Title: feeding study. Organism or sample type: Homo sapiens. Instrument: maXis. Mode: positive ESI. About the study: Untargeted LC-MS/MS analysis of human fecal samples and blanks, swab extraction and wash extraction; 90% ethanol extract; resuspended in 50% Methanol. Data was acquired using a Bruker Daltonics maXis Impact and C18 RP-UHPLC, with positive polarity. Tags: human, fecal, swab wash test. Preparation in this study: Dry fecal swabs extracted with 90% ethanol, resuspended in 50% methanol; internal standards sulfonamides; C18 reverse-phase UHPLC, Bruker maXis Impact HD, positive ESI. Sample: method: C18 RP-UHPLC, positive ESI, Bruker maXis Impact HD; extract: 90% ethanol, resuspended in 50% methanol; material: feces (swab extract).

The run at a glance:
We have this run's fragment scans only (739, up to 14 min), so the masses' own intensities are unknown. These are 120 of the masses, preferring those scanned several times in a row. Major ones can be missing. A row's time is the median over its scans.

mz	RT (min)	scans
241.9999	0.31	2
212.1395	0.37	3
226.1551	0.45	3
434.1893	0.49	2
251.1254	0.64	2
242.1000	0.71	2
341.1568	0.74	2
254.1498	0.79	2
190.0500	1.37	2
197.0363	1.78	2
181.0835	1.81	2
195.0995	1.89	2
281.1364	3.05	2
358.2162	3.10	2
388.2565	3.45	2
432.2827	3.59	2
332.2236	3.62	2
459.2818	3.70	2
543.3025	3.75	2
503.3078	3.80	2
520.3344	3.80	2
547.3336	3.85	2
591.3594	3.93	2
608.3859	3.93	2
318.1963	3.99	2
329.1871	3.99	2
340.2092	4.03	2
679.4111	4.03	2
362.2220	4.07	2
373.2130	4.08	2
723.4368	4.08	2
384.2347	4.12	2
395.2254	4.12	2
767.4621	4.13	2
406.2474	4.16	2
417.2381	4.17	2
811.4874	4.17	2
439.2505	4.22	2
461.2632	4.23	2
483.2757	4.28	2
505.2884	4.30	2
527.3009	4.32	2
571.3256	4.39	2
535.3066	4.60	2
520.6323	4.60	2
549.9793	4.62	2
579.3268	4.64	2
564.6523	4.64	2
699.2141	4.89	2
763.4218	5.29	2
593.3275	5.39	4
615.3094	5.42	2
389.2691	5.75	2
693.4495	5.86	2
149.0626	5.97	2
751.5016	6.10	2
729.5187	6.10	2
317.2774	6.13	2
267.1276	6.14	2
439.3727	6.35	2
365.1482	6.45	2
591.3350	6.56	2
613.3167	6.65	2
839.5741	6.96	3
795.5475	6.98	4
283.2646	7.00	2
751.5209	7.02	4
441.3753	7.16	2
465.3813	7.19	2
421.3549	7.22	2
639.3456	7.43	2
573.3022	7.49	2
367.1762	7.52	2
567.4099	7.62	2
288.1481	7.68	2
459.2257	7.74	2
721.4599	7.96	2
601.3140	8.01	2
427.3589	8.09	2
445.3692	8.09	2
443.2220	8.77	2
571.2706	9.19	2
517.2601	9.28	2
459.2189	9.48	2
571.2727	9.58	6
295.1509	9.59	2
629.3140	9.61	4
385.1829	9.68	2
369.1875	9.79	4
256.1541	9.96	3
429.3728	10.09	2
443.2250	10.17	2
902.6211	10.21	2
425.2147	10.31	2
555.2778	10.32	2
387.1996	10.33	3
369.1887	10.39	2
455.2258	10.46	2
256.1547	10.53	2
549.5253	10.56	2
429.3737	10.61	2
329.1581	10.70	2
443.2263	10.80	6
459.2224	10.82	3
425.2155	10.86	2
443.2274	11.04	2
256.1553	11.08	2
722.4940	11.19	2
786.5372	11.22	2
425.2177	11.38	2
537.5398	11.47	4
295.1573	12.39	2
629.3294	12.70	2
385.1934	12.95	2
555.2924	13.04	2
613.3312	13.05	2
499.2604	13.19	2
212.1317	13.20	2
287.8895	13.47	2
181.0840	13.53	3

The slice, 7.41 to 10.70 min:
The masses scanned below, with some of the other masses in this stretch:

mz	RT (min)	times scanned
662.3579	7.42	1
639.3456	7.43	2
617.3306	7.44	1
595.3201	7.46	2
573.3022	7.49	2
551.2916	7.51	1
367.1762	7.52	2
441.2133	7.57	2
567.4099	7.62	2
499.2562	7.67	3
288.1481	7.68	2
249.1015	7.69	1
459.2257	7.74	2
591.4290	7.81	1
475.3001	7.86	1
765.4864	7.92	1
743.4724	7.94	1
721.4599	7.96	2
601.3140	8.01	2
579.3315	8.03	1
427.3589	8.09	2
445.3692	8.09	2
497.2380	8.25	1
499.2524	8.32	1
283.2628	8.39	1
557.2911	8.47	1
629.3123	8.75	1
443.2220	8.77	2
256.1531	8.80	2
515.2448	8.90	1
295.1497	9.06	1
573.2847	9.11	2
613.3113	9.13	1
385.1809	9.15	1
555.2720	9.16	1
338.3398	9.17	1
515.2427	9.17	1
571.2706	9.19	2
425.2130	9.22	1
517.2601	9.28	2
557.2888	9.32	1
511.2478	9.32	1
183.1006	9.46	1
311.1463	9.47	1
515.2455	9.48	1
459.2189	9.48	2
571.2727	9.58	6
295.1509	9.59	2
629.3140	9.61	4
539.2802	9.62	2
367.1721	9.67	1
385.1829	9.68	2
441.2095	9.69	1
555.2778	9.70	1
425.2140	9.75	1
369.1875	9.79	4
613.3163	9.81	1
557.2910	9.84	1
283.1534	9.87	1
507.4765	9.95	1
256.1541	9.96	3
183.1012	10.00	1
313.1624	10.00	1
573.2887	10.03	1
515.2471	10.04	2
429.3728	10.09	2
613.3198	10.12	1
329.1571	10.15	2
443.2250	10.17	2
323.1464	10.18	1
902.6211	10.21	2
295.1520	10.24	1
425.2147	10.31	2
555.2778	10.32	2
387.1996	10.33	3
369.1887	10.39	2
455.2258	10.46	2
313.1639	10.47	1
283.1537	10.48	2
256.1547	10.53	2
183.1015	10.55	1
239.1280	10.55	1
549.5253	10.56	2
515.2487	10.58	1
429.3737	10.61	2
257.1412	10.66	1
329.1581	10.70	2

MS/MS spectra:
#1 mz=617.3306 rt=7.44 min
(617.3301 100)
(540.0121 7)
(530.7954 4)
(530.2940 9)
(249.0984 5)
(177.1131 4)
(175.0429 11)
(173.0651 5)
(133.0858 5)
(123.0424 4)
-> No confident formula. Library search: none.

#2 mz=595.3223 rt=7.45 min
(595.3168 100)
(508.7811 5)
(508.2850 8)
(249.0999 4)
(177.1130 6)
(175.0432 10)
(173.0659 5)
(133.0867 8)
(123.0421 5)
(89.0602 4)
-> Low-mass fragments fit 89.0602 C4H9O2+. Commonly read as 89.0602 (polyethylene glycol unit), though other structures fit. No confident formula. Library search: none.

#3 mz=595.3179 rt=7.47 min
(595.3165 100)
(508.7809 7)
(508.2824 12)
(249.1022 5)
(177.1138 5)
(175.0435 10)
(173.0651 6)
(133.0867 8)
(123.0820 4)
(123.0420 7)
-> No confident formula. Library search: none.

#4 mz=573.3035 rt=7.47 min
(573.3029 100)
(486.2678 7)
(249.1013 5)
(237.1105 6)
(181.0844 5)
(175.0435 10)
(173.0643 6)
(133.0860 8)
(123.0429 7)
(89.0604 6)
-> Low-mass fragments fit 89.0604 C4H9O2+. Commonly read as 89.0604 (polyethylene glycol unit), though other structures fit. No confident formula. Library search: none.

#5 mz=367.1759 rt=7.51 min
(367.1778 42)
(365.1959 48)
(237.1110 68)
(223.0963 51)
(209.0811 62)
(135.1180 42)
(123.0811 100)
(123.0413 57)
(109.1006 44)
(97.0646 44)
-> Ion formula probably C19H27O7+. Confidence 0.66.
Peaks:
- 97.0646 C6H9O+
- 109.1006 C8H13+
- 135.1180 C10H15+
- 209.0811 C11H13O4+
- 223.0963 C12H15O4+
- 237.1110 C13H17O4+
- 367.1778 C19H27O7+ (precursor)
Possible structures for C19H28O8 [M+H-H2O]+ (probability):
- Artesunate, CC1CCC2C(C)C(OC(=O)CCC(=O)O)OC3OC4(C)CCC1C32OO4, p=0.12
- something else, p=0.88

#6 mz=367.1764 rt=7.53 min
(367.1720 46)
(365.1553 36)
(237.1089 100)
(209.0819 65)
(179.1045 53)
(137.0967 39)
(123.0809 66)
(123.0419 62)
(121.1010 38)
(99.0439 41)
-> Ion formula probably C19H27O7+. This scan alone may not settle the call. Confidence 0.82.
Peaks:
- 99.0439 C5H7O2+
- 121.1010 C9H13+
- 137.0967 C9H13O+
- 209.0819 C11H13O4+
- 367.1720 C19H27O7+ (precursor)

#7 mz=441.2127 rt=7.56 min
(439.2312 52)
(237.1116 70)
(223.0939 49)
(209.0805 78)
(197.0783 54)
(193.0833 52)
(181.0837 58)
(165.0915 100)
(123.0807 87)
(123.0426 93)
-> Ranked ion formulas (unconfirmed): C23H29N4O5+ 0.08. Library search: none.

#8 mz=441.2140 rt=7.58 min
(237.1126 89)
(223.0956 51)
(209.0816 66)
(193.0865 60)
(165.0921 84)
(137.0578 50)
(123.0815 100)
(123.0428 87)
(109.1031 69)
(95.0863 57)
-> Low-mass fragments fit 95.0863 C7H11+. No confident formula. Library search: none.

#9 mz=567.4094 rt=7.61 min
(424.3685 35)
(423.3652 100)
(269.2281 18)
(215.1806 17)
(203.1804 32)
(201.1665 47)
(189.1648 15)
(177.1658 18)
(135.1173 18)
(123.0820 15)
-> Ion formula probably C36H55O5+. This scan alone may not settle the call. Confidence 0.77.
Peaks:
- 135.1173 C10H15+
- 189.1648 C14H21+
- 203.1804 C15H23+
- 215.1806 C16H23+
- 269.2281 C20H29+
- 423.3652 C30H47O+

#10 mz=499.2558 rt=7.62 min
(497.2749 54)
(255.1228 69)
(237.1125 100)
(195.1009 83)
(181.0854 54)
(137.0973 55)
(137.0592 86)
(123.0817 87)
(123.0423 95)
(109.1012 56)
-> Low-mass fragments fit 137.0973 C9H13O+, 109.1012 C8H13+. Ranked ion formulas (unconfirmed): C25H39O10+ 0.13. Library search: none.

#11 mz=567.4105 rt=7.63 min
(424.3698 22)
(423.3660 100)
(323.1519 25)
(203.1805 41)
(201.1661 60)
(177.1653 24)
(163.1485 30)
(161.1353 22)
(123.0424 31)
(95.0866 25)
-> Ion formula probably C36H55O5+. This scan alone may not settle the call. Confidence 0.75.
Peaks:
- 95.0866 C7H11+
- 123.0424 C7H7O2+
- 163.1485 C12H19+
- 177.1653 C13H21+
- 203.1805 C15H23+

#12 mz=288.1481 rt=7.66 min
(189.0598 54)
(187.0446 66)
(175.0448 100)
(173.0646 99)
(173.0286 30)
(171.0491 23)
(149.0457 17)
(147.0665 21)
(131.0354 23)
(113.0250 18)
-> No confident formula. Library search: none.

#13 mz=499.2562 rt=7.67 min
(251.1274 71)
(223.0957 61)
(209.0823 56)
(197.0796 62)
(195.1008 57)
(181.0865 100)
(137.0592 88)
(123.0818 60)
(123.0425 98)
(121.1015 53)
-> Low-mass fragments fit 121.1015 C9H13+. Ranked ion formulas (unconfirmed): C25H39O10+ 0.13. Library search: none.

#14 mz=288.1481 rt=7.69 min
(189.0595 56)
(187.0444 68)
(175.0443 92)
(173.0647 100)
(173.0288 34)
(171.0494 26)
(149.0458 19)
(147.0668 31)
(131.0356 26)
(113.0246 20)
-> Low-mass fragments fit 113.0246 C5H5O3+. No confident formula. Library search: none.

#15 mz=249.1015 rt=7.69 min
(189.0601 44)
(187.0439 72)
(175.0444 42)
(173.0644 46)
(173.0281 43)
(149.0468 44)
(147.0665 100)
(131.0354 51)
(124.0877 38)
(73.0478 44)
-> No confident formula. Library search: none.

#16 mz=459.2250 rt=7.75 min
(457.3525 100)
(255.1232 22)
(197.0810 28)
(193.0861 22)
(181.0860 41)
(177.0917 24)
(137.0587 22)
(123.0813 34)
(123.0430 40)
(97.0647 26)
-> No confident formula. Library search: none.

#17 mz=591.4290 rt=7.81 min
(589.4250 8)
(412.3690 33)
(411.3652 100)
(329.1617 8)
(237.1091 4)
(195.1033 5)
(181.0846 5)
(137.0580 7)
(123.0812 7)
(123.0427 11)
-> Likely formula C35H58O7 ([M+H]+, ion C35H59O7+). Confidence 0.89.
Peaks:
- 123.0427 C7H7O2+
- 137.0580 C8H9O2+
- 181.0846 C10H13O3+
- 195.1033 C11H15O3+
- 329.1617 C16H25O7+
- 411.3652 C29H47O+
Possible structures for C35H58O7 [M+H]+ (probability):
- CCC(CCC(C)C1CCC2C3C(=O)C=C4CC(OC5OC(CO)C(O)C(O)C5O)CCC4(C)C3CCC12C)C(C)C, p=0.47
- something else, p=0.53

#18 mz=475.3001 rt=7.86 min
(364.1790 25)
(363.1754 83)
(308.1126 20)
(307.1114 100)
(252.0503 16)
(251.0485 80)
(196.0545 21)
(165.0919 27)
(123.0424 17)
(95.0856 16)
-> Ion formula probably C28H44O4P+. This scan alone may not settle the call.

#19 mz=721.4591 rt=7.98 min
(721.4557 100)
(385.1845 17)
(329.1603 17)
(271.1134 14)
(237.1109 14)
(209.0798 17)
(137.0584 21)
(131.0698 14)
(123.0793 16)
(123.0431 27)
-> No confident formula. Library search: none.

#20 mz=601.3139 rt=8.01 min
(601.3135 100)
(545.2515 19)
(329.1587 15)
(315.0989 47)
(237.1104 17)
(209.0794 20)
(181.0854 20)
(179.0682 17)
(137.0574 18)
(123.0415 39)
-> Precursor loses C4H8 to 545.2515. Ranked ion formulas (unconfirmed): C35H46NaO7+ 0.09. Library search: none.

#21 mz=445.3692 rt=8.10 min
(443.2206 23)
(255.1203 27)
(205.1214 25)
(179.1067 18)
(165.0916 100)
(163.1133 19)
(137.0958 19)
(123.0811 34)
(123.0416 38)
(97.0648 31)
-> Likely formula C29H48O3 ([M+H]+, ion C29H49O3+). Confidence 0.75. Likely class: Prenol lipids. This scan alone may not settle the call.
Peaks:
- 97.0648 C6H9O+
- 137.0958 C9H13O+
- 165.0916 C10H13O2+
- 179.1067 C11H15O2+
- 205.1214 C13H17O2+
Possible structures for C29H48O3 [M+H]+ (probability):
- C=C(C)CCCC(C)CCCC(C)CCCC(C)(O)CCC1=C(C)C(=O)C(C)=C(C)C1=O, p=0.06
- Cc1c(C)c2c(c(C=O)c1O)CCC(C)(CCCC(C)CCCC(C)CCCC(C)C)O2, p=0.06
- Cc1c(C)c2c(c(C)c1O)CCC(C)(CCCC(C)CCCC(C)CCCC(C)C=O)O2 (in silico), p=0.04
- Cc1c(C)c2c(c(C)c1O)CCC(C)(CCCC(C)CCCC(C)CCCC1(C)CO1)O2 (in silico), p=0.04
- something else, p=0.80

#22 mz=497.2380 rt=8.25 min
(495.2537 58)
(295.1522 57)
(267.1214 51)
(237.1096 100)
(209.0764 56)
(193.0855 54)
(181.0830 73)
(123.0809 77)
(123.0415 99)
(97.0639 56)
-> No confident formula. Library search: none.

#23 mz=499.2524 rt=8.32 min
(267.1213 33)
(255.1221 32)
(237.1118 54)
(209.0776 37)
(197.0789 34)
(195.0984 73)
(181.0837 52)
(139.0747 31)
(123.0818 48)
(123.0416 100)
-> Ranked ion formulas (unconfirmed): C23H40NaO10+ 0.10. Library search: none.

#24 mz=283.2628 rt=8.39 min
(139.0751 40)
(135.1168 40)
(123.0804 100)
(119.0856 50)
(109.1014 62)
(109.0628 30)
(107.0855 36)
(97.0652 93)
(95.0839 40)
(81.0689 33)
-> Ion formula probably C18H35O2+. Confidence 0.68.
Peaks:
- 81.0689 C6H9+
- 95.0839 C7H11+
- 97.0652 C6H9O+
- 107.0855 C8H11+
- 109.1014 C8H13+
- 119.0856 C9H11+
- 135.1168 C10H15+

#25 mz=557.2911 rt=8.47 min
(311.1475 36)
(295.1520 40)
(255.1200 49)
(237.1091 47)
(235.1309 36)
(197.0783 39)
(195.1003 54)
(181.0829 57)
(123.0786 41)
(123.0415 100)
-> Ranked ion formulas (unconfirmed): C26H46NaO11+ 0.10. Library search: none.

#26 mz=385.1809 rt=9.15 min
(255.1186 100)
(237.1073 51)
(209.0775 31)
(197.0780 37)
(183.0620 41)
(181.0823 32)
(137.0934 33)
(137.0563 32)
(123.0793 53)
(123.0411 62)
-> No confident formula. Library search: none.

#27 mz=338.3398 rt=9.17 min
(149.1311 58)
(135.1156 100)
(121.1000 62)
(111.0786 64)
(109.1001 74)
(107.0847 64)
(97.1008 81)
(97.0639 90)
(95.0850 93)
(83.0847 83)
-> Likely formula C22H43NO ([M+H]+, ion C22H44NO+). Confidence 0.92. Likely class: Fatty Acyls.
Peaks:
- 83.0847 C6H11+
- 95.0850 C7H11+
- 97.0639 C6H9O+
- 97.1008 C7H13+
- 107.0847 C8H11+
- 109.1001 C8H13+
- 121.1000 C9H13+
- 135.1156 C10H15+
- 149.1311 C11H17+

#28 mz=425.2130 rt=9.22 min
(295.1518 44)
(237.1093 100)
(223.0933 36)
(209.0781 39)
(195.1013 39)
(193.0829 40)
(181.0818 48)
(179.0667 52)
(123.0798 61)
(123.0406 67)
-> Likely formula C20H34O8 ([M+Na]+, ion C20H34NaO8+). Confidence 0.85.
Peaks:
- 123.0406 C5H8NaO2+
- 179.0667 C8H12NaO3+
- 181.0818 C8H14NaO3+
- 193.0829 C9H14NaO3+
- 195.1013 C11H15O3+
- 209.0781 C9H14NaO4+
- 223.0933 C10H16NaO4+
- 237.1093 C11H18NaO4+

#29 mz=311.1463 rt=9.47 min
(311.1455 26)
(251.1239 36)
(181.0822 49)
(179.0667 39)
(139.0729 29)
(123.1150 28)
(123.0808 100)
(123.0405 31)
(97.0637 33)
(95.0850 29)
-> Precursor loses C2H4O2 to 251.1239. Ranked ion formulas (unconfirmed): C14H24NaO6+ 0.10. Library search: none.

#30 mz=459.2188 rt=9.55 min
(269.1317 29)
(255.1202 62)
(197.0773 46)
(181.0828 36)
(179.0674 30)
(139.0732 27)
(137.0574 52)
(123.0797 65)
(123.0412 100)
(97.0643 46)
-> Ion formula probably C20H36NaO10+. This ion alone may not settle the call. Confidence 0.81.
Peaks:
- 97.0643 C6H9O+
- 123.0412 C5H8NaO2+
- 137.0574 C6H10NaO2+
- 139.0732 C6H12NaO2+
- 179.0674 C8H12NaO3+
- 181.0828 C8H14NaO3+
- 197.0773 C8H14NaO4+

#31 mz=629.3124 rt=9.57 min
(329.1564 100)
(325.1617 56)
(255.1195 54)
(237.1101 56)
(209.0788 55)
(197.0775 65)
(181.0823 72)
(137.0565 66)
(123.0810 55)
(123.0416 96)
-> Ranked ion formulas (unconfirmed): C29H50NaO13+ 0.08. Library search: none.

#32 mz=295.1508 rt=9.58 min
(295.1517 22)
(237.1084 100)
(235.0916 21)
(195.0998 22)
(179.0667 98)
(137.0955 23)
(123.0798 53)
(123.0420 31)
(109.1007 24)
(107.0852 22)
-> Ion formula probably C12H19N6O3+. This spectrum alone may not be enough to confirm it. Confidence 0.67.
Peaks:
- 107.0852 C8H11+
- 109.1007 C8H13+
- 179.0667 C6H7N6O+
- 235.0916 C9H11N6O2+ loss of C3H8O
- 237.1084 C9H13N6O2+ loss of C3H6O
- 295.1517 C12H19N6O3+ (precursor)
Possible structures for C12H18N6O3 [M+H]+ (probability):
- Puromycin aminonucleoside, CN(C)c1ncnc2c1ncn2C1OC(CO)C(N)C1O, p=0.52
- CN(C)c1ncnc2c1ncn2C1OC(CO)C(O)C1N, p=0.03
- something else, p=0.45

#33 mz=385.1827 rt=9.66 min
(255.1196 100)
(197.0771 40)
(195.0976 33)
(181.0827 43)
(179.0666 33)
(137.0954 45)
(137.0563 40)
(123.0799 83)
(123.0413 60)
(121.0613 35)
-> Ranked ion formulas (unconfirmed): C17H30NaO8+ 0.12. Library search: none.

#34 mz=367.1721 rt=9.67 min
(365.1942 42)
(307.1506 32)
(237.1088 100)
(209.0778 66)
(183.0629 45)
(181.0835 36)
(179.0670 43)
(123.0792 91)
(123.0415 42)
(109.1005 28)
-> Ion formula probably C17H28NaO7+. This spectrum alone may not be enough to confirm it. Confidence 0.68.
Peaks:
- 109.1005 C8H13+
- 123.0415 C5H8NaO2+
- 179.0670 C8H12NaO3+
- 181.0835 C8H14NaO3+
- 183.0629 C7H12NaO4+
- 209.0778 C9H14NaO4+
- 237.1088 C11H18NaO4+
- 307.1506 C15H24NaO5+ loss of C2H4O2

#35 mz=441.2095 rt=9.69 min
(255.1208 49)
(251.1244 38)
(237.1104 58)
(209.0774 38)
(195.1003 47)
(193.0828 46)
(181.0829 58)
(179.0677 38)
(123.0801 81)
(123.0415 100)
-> Likely formula C20H34O9 ([M+Na]+, ion C20H34NaO9+). This scan alone may not settle the call. Confidence 0.72.
Peaks:
- 123.0415 C5H8NaO2+
- 179.0677 C8H12NaO3+
- 181.0829 C8H14NaO3+
- 193.0828 C9H14NaO3+
- 209.0774 C9H14NaO4+
- 251.1244 C12H20NaO4+

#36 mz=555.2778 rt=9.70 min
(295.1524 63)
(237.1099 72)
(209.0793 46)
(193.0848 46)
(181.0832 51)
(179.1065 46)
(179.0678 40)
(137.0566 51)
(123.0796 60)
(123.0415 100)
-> Ranked ion formulas (unconfirmed): C26H44NaO11+ 0.10. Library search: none.

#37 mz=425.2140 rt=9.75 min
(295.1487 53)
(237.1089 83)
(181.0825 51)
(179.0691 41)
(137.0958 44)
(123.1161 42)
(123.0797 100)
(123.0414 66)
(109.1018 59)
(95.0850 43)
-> Likely formula C20H34O8 ([M+Na]+, ion C20H34NaO8+). This scan alone may not settle the call. Confidence 0.78.
Peaks:
- 95.0850 C7H11+
- 109.1018 C8H13+
- 123.0414 C5H8NaO2+
- 123.1161 C9H15+
- 137.0958 C9H13O+
- 181.0825 C8H14NaO3+
- 237.1089 C11H18NaO4+
- 295.1487 C14H24NaO5+

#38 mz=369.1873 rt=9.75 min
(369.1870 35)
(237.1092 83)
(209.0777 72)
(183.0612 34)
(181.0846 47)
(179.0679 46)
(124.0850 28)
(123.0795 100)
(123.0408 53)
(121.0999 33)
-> Likely formula C17H30O7 ([M+Na]+, ion C17H30NaO7+). This scan alone may not settle the call. Confidence 0.76.
Peaks:
- 123.0408 C5H8NaO2+
- 179.0679 C8H12NaO3+
- 183.0612 C7H12NaO4+
- 209.0777 C9H14NaO4+
- 237.1092 C11H18NaO4+
- 369.1870 C17H30NaO7+ (precursor)

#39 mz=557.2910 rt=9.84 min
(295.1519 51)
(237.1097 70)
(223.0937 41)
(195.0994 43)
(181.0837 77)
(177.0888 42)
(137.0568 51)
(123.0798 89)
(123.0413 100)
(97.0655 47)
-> No confident formula. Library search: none.

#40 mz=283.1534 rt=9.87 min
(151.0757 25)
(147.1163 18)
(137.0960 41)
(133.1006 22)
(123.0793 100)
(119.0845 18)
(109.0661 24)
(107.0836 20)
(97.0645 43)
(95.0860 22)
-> [M+H]+ of C15H22O5, probably artemisinin, CC1CCC2C(C)C(=O)OC3OC4(C)CCC1C32OO4. Confidence 0.71.
Peaks:
- 95.0860 C7H11+
- 97.0645 C6H9O+
- 109.0661 C7H9O+
- 119.0845 C9H11+
- 133.1006 C10H13+
- 137.0960 C9H13O+
- 147.1163 C11H15+
- 151.0757 C9H11O2+
Possible structures for C15H22O5 [M+H]+ (probability):
- artemisinin, CC1CCC2C(C)C(=O)OC3OC4(C)CCC1C32OO4, p=0.71
- CC1CCC2CC(=O)OC3(C)OC4(C)CCC1C23OO4, p=0.05
- CC1CCC23OOC(C)(O2)C2OC3(C1)C(C)C(=O)C2C, p=0.04
- CC1COC2OC3(C)CCC4C(C)C(=O)CC1C24OO3, p=0.03
- something else, p=0.17

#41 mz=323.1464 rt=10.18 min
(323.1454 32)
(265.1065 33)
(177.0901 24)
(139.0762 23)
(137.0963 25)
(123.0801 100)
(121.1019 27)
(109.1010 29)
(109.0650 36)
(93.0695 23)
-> Precursor loses C6H10O4 to 177.0901. Low-mass fragments fit 121.1019 C9H13+. Ranked ion formulas (unconfirmed): C17H23O6+ 0.11. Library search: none.

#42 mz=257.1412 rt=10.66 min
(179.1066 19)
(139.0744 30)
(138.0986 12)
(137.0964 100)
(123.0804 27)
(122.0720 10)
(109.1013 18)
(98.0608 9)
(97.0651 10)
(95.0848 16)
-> Ion formula probably C13H21O5+. This ion alone may not settle the call. Confidence 0.76.
Peaks:
- 95.0848 C7H11+
- 97.0651 C6H9O+
- 109.1013 C8H13+
- 137.0964 C9H13O+
- 139.0744 C8H11O2+
- 179.1066 C11H15O2+ loss of C2H6O3

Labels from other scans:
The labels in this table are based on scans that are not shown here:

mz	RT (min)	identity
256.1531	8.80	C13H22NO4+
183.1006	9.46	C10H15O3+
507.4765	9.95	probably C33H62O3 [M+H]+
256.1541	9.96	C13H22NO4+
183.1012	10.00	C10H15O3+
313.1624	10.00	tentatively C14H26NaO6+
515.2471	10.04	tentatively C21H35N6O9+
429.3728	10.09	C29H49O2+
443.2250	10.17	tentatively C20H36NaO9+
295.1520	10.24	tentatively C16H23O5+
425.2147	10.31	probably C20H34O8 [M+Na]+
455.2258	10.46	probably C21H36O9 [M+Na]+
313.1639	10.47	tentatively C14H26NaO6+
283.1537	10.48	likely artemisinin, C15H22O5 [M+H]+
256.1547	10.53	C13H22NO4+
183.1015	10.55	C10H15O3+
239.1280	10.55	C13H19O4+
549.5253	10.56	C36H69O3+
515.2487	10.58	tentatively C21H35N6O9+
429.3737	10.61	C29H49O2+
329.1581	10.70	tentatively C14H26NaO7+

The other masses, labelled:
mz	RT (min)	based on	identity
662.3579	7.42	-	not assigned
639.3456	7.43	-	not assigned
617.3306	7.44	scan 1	not assigned
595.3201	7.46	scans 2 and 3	not assigned
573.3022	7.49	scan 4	not assigned
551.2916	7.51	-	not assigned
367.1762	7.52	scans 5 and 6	tentatively C19H27O7+
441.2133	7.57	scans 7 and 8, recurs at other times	not assigned (perhaps background, or a peak's tail)
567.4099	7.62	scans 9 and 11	tentatively C36H55O5+
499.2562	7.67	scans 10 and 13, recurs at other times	not assigned (perhaps background, or a peak's tail)
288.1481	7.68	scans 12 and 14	not assigned
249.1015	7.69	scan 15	not assigned
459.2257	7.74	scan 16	not assigned
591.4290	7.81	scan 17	probably C35H58O7 [M+H]+
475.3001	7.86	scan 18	tentatively C28H44O4P+
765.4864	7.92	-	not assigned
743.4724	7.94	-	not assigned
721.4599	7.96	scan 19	not assigned
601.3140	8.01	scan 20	not assigned
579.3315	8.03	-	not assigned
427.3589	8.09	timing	probably [M+H-H2O]+ of the molecule that gives 445.3692 (C29H48O3)
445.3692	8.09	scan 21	probably C29H48O3 [M+H]+
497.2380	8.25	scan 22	not assigned
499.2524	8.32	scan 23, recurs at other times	not assigned (perhaps background, or a peak's tail)
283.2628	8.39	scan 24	tentatively C18H35O2+
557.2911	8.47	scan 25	not assigned
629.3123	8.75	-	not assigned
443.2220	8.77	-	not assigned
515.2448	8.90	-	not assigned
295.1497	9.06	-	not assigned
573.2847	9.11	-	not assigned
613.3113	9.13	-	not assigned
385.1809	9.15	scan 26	not assigned
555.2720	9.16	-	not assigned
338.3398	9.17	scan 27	probably C22H43NO [M+H]+
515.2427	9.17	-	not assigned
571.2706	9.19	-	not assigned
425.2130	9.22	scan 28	probably C20H34O8 [M+Na]+
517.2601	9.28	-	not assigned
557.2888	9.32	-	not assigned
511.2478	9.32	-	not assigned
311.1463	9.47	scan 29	not assigned
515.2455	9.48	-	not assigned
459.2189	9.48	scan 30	tentatively C20H36NaO10+
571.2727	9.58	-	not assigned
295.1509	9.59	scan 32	tentatively C12H19N6O3+
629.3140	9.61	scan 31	not assigned
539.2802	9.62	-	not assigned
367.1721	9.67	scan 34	tentatively C17H28NaO7+
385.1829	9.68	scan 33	not assigned
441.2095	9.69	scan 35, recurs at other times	probably C20H34O9 [M+Na]+ (perhaps background, or a peak's tail)
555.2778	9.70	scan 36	not assigned
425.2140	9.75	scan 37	probably C20H34O8 [M+Na]+
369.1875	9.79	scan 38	probably C17H30O7 [M+Na]+
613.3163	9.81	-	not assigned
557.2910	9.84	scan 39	not assigned
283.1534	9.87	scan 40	likely artemisinin, C15H22O5 [M+H]+
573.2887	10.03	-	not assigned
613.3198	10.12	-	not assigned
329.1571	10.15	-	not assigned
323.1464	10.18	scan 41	not assigned
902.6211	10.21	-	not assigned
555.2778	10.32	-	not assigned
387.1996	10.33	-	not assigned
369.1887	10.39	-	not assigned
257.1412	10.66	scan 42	tentatively C13H21O5+

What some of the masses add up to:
- At 8.09 min, 2 masses probably come from one molecule, C29H48O3: 445.3692 [M+H]+ and 427.3589 [M+H-H2O]+.